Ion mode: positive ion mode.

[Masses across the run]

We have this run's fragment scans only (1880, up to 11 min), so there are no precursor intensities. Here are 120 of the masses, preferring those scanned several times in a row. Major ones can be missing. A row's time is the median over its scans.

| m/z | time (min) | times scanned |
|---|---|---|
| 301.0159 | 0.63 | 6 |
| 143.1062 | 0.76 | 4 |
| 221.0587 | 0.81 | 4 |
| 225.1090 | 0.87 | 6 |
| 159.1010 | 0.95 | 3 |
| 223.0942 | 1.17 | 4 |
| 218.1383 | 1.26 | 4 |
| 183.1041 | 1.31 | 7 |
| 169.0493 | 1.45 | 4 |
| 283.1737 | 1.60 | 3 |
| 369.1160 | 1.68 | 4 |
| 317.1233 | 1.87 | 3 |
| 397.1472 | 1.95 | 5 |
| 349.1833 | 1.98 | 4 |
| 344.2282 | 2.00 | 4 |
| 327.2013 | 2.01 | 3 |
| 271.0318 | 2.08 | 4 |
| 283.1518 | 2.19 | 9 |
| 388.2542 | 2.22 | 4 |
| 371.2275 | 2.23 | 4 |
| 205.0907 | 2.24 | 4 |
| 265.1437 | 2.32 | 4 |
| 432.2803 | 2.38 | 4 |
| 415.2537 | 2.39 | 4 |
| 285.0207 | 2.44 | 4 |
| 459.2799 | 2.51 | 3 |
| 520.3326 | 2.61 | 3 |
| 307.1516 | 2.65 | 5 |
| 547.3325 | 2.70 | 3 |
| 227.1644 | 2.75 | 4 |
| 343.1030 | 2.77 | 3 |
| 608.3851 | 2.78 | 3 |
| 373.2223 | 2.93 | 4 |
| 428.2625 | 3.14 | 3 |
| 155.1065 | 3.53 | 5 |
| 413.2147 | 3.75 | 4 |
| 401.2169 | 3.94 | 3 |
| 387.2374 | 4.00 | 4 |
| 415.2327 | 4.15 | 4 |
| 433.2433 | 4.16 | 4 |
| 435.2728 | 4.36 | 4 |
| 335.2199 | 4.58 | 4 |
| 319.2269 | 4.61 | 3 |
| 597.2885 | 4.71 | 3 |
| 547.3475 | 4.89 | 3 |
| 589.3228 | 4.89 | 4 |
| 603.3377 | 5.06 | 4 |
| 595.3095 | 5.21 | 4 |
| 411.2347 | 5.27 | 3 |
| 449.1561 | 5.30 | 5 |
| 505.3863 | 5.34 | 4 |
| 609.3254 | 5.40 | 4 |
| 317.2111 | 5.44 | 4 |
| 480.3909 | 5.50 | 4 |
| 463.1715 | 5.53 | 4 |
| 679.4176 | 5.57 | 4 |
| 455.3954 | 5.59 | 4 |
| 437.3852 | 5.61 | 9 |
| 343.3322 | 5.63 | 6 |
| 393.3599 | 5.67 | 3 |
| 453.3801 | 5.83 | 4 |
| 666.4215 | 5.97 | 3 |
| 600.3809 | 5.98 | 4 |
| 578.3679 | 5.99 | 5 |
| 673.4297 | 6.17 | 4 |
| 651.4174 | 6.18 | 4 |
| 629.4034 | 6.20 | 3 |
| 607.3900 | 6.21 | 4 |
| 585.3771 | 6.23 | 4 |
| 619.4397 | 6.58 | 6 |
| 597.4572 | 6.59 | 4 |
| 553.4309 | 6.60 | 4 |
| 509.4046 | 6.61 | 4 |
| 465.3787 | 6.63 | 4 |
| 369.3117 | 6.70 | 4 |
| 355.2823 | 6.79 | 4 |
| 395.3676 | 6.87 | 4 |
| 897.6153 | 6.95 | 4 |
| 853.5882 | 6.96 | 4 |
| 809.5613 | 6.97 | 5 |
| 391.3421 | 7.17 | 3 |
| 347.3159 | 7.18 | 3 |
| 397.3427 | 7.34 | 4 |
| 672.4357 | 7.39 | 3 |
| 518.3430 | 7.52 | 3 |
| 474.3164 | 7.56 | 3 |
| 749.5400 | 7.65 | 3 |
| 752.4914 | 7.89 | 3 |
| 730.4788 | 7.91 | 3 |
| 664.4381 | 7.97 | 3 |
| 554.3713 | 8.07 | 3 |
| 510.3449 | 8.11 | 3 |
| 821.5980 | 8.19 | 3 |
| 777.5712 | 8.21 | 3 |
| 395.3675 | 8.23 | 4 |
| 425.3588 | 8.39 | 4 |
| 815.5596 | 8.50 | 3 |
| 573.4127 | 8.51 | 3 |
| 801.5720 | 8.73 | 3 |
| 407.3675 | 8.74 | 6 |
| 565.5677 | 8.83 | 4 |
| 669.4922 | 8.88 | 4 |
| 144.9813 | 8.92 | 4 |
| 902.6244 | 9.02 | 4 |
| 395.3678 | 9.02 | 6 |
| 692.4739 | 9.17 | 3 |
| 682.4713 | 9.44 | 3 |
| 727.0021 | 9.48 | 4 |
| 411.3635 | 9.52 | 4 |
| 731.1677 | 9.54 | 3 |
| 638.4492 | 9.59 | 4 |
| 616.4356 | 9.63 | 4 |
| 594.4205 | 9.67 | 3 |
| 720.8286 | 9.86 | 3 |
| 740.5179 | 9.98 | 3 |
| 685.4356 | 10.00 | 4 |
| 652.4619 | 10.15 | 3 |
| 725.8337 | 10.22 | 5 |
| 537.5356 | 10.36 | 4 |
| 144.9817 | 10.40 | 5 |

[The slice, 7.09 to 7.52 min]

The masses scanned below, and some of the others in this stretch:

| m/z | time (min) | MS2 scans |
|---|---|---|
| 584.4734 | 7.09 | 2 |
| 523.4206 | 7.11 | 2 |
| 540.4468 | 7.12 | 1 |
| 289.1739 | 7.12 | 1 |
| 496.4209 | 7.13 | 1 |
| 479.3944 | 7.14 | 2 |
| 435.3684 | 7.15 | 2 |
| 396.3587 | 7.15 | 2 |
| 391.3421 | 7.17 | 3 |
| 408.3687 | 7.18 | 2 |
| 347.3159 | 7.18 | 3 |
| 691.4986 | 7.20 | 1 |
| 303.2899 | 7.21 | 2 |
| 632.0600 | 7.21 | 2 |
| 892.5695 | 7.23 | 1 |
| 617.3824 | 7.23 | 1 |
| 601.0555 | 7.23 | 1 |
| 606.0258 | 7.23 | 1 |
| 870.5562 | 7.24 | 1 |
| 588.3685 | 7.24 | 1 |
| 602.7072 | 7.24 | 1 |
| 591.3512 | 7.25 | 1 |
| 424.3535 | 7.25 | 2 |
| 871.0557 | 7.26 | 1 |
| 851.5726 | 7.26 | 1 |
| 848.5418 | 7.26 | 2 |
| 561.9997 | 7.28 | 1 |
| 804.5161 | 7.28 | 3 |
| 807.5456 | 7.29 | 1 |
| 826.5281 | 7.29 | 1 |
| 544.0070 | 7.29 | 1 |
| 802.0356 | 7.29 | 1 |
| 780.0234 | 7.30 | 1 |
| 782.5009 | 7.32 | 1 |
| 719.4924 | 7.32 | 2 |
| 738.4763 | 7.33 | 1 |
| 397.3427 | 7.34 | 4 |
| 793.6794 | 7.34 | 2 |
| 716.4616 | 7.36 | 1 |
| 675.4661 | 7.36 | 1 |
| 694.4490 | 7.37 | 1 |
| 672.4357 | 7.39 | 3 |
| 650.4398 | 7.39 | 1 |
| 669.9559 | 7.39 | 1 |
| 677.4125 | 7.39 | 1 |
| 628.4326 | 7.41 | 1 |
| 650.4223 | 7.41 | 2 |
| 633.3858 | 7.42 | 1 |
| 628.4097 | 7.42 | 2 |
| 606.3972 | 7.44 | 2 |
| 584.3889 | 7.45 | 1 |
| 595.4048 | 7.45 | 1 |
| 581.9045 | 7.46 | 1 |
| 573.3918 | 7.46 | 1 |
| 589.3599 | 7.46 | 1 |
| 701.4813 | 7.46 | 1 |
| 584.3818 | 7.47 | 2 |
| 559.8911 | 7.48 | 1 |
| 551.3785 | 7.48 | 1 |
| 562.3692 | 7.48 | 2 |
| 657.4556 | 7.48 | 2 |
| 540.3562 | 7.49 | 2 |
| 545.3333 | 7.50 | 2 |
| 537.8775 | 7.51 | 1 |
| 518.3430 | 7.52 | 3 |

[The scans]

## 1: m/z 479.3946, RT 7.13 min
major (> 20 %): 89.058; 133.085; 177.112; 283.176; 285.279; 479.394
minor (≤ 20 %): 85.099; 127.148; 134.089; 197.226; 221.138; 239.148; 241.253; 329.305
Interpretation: C26H55O7+; most likely C26H54O7 as [M+H]+. No structure assigned. Likely class: Organooxygen compounds.
Structure candidates for C26H54O7 [M+H]+, most likely first:
3,6,9,12,15,18-Hexaoxadotriacontan-1-ol, CCCCCCCCCCCCCCOCCOCCOCCOCCOCCOCCO 0.47
not listed 0.53
Peak assignments:
479.394 precursor
329.305 C20H41O3+
285.279 C18H37O2+
283.176 C12H27O7+
241.253 C16H33O+
239.148 C10H23O6+
197.226 C14H29+
127.148 C9H19+

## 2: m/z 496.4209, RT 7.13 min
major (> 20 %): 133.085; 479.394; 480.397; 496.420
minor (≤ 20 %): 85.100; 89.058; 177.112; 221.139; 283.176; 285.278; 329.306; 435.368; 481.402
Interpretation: Comes out with scan 1, and the two masses fit one molecule, C26H54O7, as [M+H]+ there and [M+NH4]+ here. [M+NH4]+ of C26H54O7; a weak lead is 3,6,9,12,15,18-Hexaoxadotriacontan-1-ol, CCCCCCCCCCCCCCOCCOCCOCCOCCOCCOCCO or something close to it.
Peak assignments:
496.420 precursor
479.394 C26H55O7+ loss of NH3
435.368 C24H51O6+ loss of C2H7NO
283.176 C12H27O7+

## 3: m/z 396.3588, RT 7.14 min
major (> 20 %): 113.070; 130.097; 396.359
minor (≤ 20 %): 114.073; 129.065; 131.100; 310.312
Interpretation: Best ion formula, uncertain: C23H46N3O2+. A better scan would help confirm this.
Peak assignments:
396.359 precursor
130.097 C5H12N3O+

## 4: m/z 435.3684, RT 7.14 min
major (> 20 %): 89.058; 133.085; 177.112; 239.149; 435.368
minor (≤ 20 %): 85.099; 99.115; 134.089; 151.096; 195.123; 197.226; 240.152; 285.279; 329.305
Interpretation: C24H51O6+; most likely C24H50O6 as [M+H]+. No structure assigned.
Structure candidates for C24H50O6 [M+H]+, most likely first:
CCCCCCCCCCCCCCOCCOCCOCCOCCOCCO 0.47
not listed 0.53
Peak assignments:
435.368 precursor
329.305 C20H41O3+
285.279 C18H37O2+
239.149 C10H23O6+
197.226 C14H29+
151.096 C6H15O4+

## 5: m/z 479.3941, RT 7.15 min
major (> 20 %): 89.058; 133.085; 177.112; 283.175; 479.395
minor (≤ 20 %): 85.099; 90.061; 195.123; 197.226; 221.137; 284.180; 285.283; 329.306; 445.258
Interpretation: Comes out with scan 2, and the two masses fit one molecule, C26H54O7, as [M+NH4]+ there and [M+H]+ here. The ion is then C26H55O7+.
Structure candidates for C26H54O7 [M+H]+, most likely first:
3,6,9,12,15,18-Hexaoxadotriacontan-1-ol, CCCCCCCCCCCCCCOCCOCCOCCOCCOCCOCCO 0.47
not listed 0.53
Peak assignments:
479.395 precursor
283.175 C12H27O7+
197.226 C14H29+

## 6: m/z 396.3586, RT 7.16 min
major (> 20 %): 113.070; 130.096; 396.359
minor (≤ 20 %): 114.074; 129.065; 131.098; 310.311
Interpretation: Best ion formula, uncertain: C23H46N3O2+. A better scan would help confirm this.
Peak assignments:
396.359 precursor
310.311 C20H40NO+ loss of C3H6N2O
130.096 C5H12N3O+
113.070 C5H9N2O+

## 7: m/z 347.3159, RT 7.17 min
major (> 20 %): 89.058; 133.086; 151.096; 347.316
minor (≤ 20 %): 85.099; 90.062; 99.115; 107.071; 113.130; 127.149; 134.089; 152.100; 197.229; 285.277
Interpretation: C20H43O4+; most likely C20H42O4 as [M+H]+. No structure assigned. A better scan would help confirm this.
Structure candidates for C20H42O4 [M+H]+, most likely first:
2-[2-(2-tetradecoxyethoxy)ethoxy]ethanol, CCCCCCCCCCCCCCOCCOCCOCCO 0.35
2-[2-(2-tetradecan-5-yloxyethoxy)ethoxy]ethanol, CCCCCCCCCC(CCCC)OCCOCCOCCO 0.03
not listed 0.62
Peak assignments:
347.316 precursor
151.096 C6H15O4+
107.071 C4H11O3+

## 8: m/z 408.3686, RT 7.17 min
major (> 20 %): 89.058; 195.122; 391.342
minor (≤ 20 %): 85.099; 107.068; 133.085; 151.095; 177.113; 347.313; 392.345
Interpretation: Best ion formula, uncertain: C22H50NO5+. This ion alone may not settle the call.
Peak assignments:
391.342 C22H47O5+ loss of NH3
195.122 C8H19O5+
151.095 C6H15O4+

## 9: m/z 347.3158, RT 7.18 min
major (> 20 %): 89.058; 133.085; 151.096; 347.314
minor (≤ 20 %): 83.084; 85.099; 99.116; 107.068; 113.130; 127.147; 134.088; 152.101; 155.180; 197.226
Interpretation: C20H43O4+; most likely C20H42O4 as [M+H]+. No structure assigned. A better scan would help confirm this.
Structure candidates for C20H42O4 [M+H]+, most likely first:
2-[2-(2-tetradecoxyethoxy)ethoxy]ethanol, CCCCCCCCCCCCCCOCCOCCOCCO 0.34
2-[2-(2-tetradecan-5-yloxyethoxy)ethoxy]ethanol, CCCCCCCCCC(CCCC)OCCOCCOCCO 0.03
not listed 0.63
Peak assignments:
347.314 precursor
197.226 C14H29+
151.096 C6H15O4+
127.147 C9H19+
99.116 C7H15+

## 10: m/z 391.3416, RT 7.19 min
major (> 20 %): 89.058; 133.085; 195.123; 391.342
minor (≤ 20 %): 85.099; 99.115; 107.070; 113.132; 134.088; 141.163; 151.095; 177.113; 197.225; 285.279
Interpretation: C22H47O5+; most likely C22H46O5 as [M+H]+. No structure assigned. A better scan would help confirm this.
Structure candidates for C22H46O5 [M+H]+, most likely first:
2-[2-[2-(2-tetradecoxyethoxy)ethoxy]ethoxy]ethanol, CCCCCCCCCCCCCCOCCOCCOCCOCCO 0.27
2-[2-[2-(2-tetradecan-6-yloxyethoxy)ethoxy]ethoxy]ethanol, CCCCCCCCC(CCCCC)OCCOCCOCCOCCO 0.05
1-[2-[2-[2-(2-hexoxyethoxy)ethoxy]ethoxy]ethoxy]octane, CCCCCCCCOCCOCCOCCOCCOCCCCCC 0.05
1-[2-[2-[2-(2-heptoxyethoxy)ethoxy]ethoxy]ethoxy]heptane, CCCCCCCOCCOCCOCCOCCOCCCCCCC 0.04
2-[2-[2-(2-tetradecan-4-yloxyethoxy)ethoxy]ethoxy]ethanol, CCCCCCCCCCC(CCC)OCCOCCOCCOCCO 0.03
not listed 0.56
Peak assignments:
391.342 precursor
285.279 C18H37O2+
195.123 C8H19O5+
141.163 C10H21+
113.132 C8H17+
107.070 C4H11O3+

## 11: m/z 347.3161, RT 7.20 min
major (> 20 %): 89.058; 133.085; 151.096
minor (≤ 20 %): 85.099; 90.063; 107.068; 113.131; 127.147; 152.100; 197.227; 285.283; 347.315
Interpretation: Ion formula C20H43O4+; adduct and structure open. A better scan would help confirm this.

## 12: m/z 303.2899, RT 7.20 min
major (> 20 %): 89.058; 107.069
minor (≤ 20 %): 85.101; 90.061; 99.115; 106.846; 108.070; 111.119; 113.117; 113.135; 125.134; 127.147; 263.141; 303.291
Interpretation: Best ion formula, uncertain: C18H39O3+. A better scan would help confirm this.
Structure candidates for C18H38O3 [M+H]+, most likely first:
2-(2-tetradecoxyethoxy)ethanol, CCCCCCCCCCCCCCOCCOCCO 0.10
2-methoxy-3-tetradecoxypropan-1-ol, CCCCCCCCCCCCCCOCC(CO)OC 0.06
2-(2-tetradecan-4-yloxyethoxy)ethanol, CCCCCCCCCCC(CCC)OCCOCCO 0.05
2-(2-tetradecan-7-yloxyethoxy)ethanol, CCCCCCCC(CCCCCC)OCCOCCO 0.03
2-[2-(8-ethyldodecan-6-yloxy)ethoxy]ethanol, CCCCCC(CC(CC)CCCC)OCCOCCO 0.03
not listed 0.73
Peak assignments:
303.291 precursor
127.147 C9H19+
107.069 C4H11O3+
85.101 C6H13+

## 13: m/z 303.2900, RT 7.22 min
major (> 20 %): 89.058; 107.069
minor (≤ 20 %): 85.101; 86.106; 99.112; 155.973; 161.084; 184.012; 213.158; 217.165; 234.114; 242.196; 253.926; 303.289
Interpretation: Best ion formula, uncertain: C18H39O3+. A better scan would help confirm this. Much of the strong signal is not assigned to this ion.

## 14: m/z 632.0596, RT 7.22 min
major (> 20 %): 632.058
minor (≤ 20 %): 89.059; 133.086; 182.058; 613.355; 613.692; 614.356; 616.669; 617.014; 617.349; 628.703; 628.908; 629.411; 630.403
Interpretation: By mass alone: 133.086 C6H13O3+. Often a marker: 133.086 (polyethylene glycol unit); isomers are possible. No formula scored well. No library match.

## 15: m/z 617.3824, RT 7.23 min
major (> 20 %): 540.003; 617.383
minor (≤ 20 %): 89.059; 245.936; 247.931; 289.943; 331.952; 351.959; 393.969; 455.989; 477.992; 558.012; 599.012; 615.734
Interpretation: By mass alone: 89.059 C4H9O2+. Often a marker: 89.059 (polyethylene glycol unit); isomers are possible. No formula scored well. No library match.

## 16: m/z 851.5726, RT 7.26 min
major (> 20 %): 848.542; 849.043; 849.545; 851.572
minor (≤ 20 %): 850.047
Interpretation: Best ion formula, uncertain: C42H84NaO15+. This ion alone may not settle the call.

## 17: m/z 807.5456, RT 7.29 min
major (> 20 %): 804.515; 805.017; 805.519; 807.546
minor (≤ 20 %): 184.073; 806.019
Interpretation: Best ion formula, uncertain: C40H80NaO14+. This ion alone may not settle the call.

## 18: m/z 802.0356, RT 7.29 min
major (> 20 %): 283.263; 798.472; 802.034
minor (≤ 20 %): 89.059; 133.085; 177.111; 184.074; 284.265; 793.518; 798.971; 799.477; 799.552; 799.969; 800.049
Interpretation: By mass alone: 89.059 C4H9O2+. Often a marker: 89.059 (polyethylene glycol unit); isomers are possible. No formula scored well. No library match.

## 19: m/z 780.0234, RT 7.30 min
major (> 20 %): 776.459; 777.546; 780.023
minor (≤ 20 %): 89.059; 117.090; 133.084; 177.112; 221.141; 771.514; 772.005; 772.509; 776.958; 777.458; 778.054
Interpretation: By mass alone: 89.059 C4H9O2+. Often a marker: 89.059 (polyethylene glycol unit); isomers are possible. No formula scored well. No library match.

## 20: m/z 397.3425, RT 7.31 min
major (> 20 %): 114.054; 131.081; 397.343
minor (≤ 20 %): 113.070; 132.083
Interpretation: Best ion formula, uncertain: C26H46NaO+. May be an in-source fragment. Much of the strong signal is not assigned to this ion.

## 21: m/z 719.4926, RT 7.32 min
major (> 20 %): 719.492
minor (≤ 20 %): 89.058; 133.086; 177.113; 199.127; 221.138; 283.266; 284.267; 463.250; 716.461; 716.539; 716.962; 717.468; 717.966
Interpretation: Best ion formula, uncertain: C36H72NaO12+.

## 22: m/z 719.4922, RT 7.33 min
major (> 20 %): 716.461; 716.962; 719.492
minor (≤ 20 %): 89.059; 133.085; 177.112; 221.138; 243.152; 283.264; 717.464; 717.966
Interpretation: Best ion formula, uncertain: C36H72NaO12+.

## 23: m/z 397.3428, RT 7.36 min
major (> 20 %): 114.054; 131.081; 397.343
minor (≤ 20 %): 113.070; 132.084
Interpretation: C23H45N2O3+; most likely C23H44N2O3 as [M+H]+. No structure assigned.
Structure candidates for C23H44N2O3 [M+H]+, most likely first:
CCCCCCCCCCCCCCCCCC(=O)NCCN1CCOC1=O (in silico) 0.16
not listed 0.84
Peak assignments:
397.343 precursor
131.081 C5H11N2O2+
114.054 C5H8NO2+
113.070 C5H9N2O+

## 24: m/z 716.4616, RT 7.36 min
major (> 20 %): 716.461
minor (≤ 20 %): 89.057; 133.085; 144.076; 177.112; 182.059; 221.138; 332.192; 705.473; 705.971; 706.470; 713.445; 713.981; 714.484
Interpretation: Best ion formula, uncertain: C34H70NO12S+. A better scan would help confirm this.

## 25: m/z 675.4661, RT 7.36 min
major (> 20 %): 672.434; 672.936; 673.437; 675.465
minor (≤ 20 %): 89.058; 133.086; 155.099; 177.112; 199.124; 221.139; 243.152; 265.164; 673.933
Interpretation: Best ion formula, uncertain: C34H68NaO11+. Much of the strong signal is not assigned to this ion.

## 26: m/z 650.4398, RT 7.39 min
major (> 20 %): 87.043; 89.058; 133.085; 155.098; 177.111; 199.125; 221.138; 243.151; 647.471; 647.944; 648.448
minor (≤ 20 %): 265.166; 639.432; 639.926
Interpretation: Best ion formula, uncertain: C33H65NO9P+. A better scan would help confirm this.

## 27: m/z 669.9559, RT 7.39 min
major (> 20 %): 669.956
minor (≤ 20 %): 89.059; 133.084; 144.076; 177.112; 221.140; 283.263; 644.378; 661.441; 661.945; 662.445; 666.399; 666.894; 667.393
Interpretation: By mass alone: 144.076 C5H10N3O2+, 89.059 C4H9O2+. Often a marker: 89.059 (polyethylene glycol unit); isomers are possible. No formula scored well. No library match.

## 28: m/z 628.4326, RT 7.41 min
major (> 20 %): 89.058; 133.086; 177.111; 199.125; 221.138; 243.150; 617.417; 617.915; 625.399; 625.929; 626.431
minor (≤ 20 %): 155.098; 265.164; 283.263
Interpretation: By mass alone: 133.086 C6H13O3+. Often a marker: 133.086 (polyethylene glycol unit); isomers are possible. No formula scored well. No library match.

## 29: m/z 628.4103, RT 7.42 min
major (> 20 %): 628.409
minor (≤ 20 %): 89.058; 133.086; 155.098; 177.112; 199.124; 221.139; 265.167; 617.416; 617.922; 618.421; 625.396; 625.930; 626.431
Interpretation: Best ion formula, uncertain: C30H62NO10S+. A better scan would help confirm this.

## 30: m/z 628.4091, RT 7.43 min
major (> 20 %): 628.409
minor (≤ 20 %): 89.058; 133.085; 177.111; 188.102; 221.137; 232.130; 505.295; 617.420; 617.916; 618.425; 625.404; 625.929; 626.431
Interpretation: Best ion formula, uncertain: C30H62NO10S+. A better scan would help confirm this.

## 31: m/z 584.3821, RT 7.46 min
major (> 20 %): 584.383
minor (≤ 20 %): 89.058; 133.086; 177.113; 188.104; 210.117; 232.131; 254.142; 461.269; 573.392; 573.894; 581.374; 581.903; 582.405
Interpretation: By mass alone: 133.086 C6H13O3+. Often a marker: 133.086 (polyethylene glycol unit); isomers are possible. No formula scored well. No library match.

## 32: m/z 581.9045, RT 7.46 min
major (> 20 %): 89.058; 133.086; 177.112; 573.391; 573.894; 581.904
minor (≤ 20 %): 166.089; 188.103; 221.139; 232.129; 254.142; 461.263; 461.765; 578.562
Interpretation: By mass alone: 133.086 C6H13O3+. Often a marker: 133.086 (polyethylene glycol unit); isomers are possible. No formula scored well. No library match.

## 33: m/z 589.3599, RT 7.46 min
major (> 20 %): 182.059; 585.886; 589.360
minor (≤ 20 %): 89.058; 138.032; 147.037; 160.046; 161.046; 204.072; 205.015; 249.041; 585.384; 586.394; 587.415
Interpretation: No formula scored well. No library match.

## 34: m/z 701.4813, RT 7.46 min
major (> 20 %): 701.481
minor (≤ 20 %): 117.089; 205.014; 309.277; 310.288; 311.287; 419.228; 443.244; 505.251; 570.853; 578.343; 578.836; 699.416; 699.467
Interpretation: Best ion formula, uncertain: C36H70NaO11+. A better scan would help confirm this.

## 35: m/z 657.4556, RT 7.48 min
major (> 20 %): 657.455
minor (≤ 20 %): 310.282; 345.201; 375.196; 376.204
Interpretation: Best ion formula, uncertain: C34H66NaO10+. A better scan would help confirm this.

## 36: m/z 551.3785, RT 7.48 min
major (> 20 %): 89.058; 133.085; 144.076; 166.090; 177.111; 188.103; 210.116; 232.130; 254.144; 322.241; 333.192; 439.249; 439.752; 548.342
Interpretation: By mass alone: 144.076 C5H10N3O2+. No formula scored well. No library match.

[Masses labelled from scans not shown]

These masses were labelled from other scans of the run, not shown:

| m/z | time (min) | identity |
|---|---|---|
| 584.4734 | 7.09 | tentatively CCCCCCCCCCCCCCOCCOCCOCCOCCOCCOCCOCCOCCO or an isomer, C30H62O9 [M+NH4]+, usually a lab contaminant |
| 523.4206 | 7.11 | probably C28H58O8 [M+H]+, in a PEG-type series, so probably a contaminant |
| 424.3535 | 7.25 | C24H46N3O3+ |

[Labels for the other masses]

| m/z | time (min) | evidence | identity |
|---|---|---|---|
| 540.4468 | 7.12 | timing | probably [M+NH4]+ of the molecule that gives 523.4206 (C28H58O8), in a PEG-type series, so probably a contaminant |
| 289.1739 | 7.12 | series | probably an ethoxylated polymer, one of a series 44.026 Da apart in neutral mass |
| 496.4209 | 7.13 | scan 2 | tentatively 3,6,9,12,15,18-Hexaoxadotriacontan-1-ol or an isomer, C26H54O7 [M+NH4]+, usually a lab contaminant |
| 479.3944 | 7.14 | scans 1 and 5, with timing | probably [M+H]+ of the molecule that gives 496.4209 (tentatively 3,6,9,12,15,18-Hexaoxadotriacontan-1-ol or an isomer), usually a lab contaminant |
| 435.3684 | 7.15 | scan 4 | probably C24H50O6 [M+H]+, in a PEG-type series, so probably a contaminant |
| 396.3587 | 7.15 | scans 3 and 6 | tentatively C23H46N3O2+ |
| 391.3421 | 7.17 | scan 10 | probably C22H46O5 [M+H]+, in a PEG-type series, so probably a contaminant |
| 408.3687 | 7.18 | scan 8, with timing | probably [M+NH4]+ of the molecule that gives 391.3421 (C22H46O5), in a PEG-type series, so probably a contaminant |
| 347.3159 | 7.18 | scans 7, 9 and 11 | probably C20H42O4 [M+H]+, in a PEG-type series, so probably a contaminant |
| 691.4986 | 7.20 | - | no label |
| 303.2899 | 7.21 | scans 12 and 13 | tentatively C18H39O3+, in a PEG-type series, so probably a contaminant |
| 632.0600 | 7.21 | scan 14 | no label |
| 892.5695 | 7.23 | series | probably an ethoxylated polymer, one of a series 44.026 Da apart in neutral mass |
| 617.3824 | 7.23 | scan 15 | no label |
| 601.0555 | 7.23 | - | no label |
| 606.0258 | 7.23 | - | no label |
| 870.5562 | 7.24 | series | probably an ethoxylated polymer, one of a series 44.026 Da apart in neutral mass |
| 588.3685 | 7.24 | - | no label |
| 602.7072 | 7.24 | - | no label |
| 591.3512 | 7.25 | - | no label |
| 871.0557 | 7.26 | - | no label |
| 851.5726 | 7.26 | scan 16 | tentatively C42H84NaO15+ |
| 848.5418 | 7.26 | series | probably an ethoxylated polymer, one of a series 44.026 Da apart in neutral mass |
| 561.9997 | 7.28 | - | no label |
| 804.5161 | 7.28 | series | probably an ethoxylated polymer, one of a series 44.026 Da apart in neutral mass |
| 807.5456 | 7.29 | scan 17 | tentatively C40H80NaO14+ |
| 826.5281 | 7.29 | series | probably an ethoxylated polymer, one of a series 44.026 Da apart in neutral mass |
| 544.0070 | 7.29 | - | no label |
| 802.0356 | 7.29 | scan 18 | no label |
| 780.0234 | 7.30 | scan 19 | no label |
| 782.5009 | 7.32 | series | probably an ethoxylated polymer, one of a series 44.026 Da apart in neutral mass |
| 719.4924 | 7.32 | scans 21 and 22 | tentatively C36H72NaO12+ |
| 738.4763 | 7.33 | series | probably an ethoxylated polymer, one of a series 44.026 Da apart in neutral mass |
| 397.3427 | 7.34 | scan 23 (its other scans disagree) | probably C23H44N2O3 [M+H]+ |
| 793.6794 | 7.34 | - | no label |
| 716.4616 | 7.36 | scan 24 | tentatively C34H70NO12S+, in a PEG-type series, so probably a contaminant |
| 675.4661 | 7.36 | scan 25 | tentatively C34H68NaO11+ (the spectrum may be mixed) |
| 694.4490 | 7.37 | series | probably an ethoxylated polymer, one of a series 44.026 Da apart in neutral mass |
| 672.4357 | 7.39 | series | probably an ethoxylated polymer, one of a series 44.026 Da apart in neutral mass |
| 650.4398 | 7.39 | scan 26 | tentatively C33H65NO9P+ |
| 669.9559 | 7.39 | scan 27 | no label |
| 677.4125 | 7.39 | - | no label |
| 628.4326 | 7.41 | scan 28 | no label |
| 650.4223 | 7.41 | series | probably an ethoxylated polymer, one of a series 44.026 Da apart in neutral mass |
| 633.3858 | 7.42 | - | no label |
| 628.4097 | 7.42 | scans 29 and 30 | tentatively C30H62NO10S+, in a PEG-type series, so probably a contaminant |
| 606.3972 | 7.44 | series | probably an ethoxylated polymer, one of a series 44.026 Da apart in neutral mass |
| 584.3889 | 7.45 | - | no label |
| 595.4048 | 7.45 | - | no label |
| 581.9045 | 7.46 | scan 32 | no label |
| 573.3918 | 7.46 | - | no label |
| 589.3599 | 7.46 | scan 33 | no label |
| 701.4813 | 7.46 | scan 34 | tentatively C36H70NaO11+ |
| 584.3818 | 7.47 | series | probably an ethoxylated polymer, one of a series 44.026 Da apart in neutral mass |
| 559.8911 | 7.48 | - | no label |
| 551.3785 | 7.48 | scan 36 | no label |
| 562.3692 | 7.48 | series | probably an ethoxylated polymer, one of a series 44.026 Da apart in neutral mass |
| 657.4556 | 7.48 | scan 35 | tentatively C34H66NaO10+ |
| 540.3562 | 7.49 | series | probably an ethoxylated polymer, one of a series 44.026 Da apart in neutral mass |
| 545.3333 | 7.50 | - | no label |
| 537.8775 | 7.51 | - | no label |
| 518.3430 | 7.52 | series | probably an ethoxylated polymer, one of a series 44.026 Da apart in neutral mass |

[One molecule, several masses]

- At 7.11 min, 2 masses probably come from one molecule, C28H58O8, in a PEG-type series, so probably a contaminant: 523.4206 [M+H]+ and 540.4468 [M+NH4]+.
- At 7.13 min, 2 masses probably come from one molecule, tentatively 3,6,9,12,15,18-Hexaoxadotriacontan-1-ol or an isomer (C26H54O7), usually a lab contaminant: 496.4209 [M+NH4]+ and 479.3944 [M+H]+.
- At 7.17 min, 2 masses probably come from one molecule, C22H46O5, in a PEG-type series, so probably a contaminant: 391.3421 [M+H]+ and 408.3687 [M+NH4]+.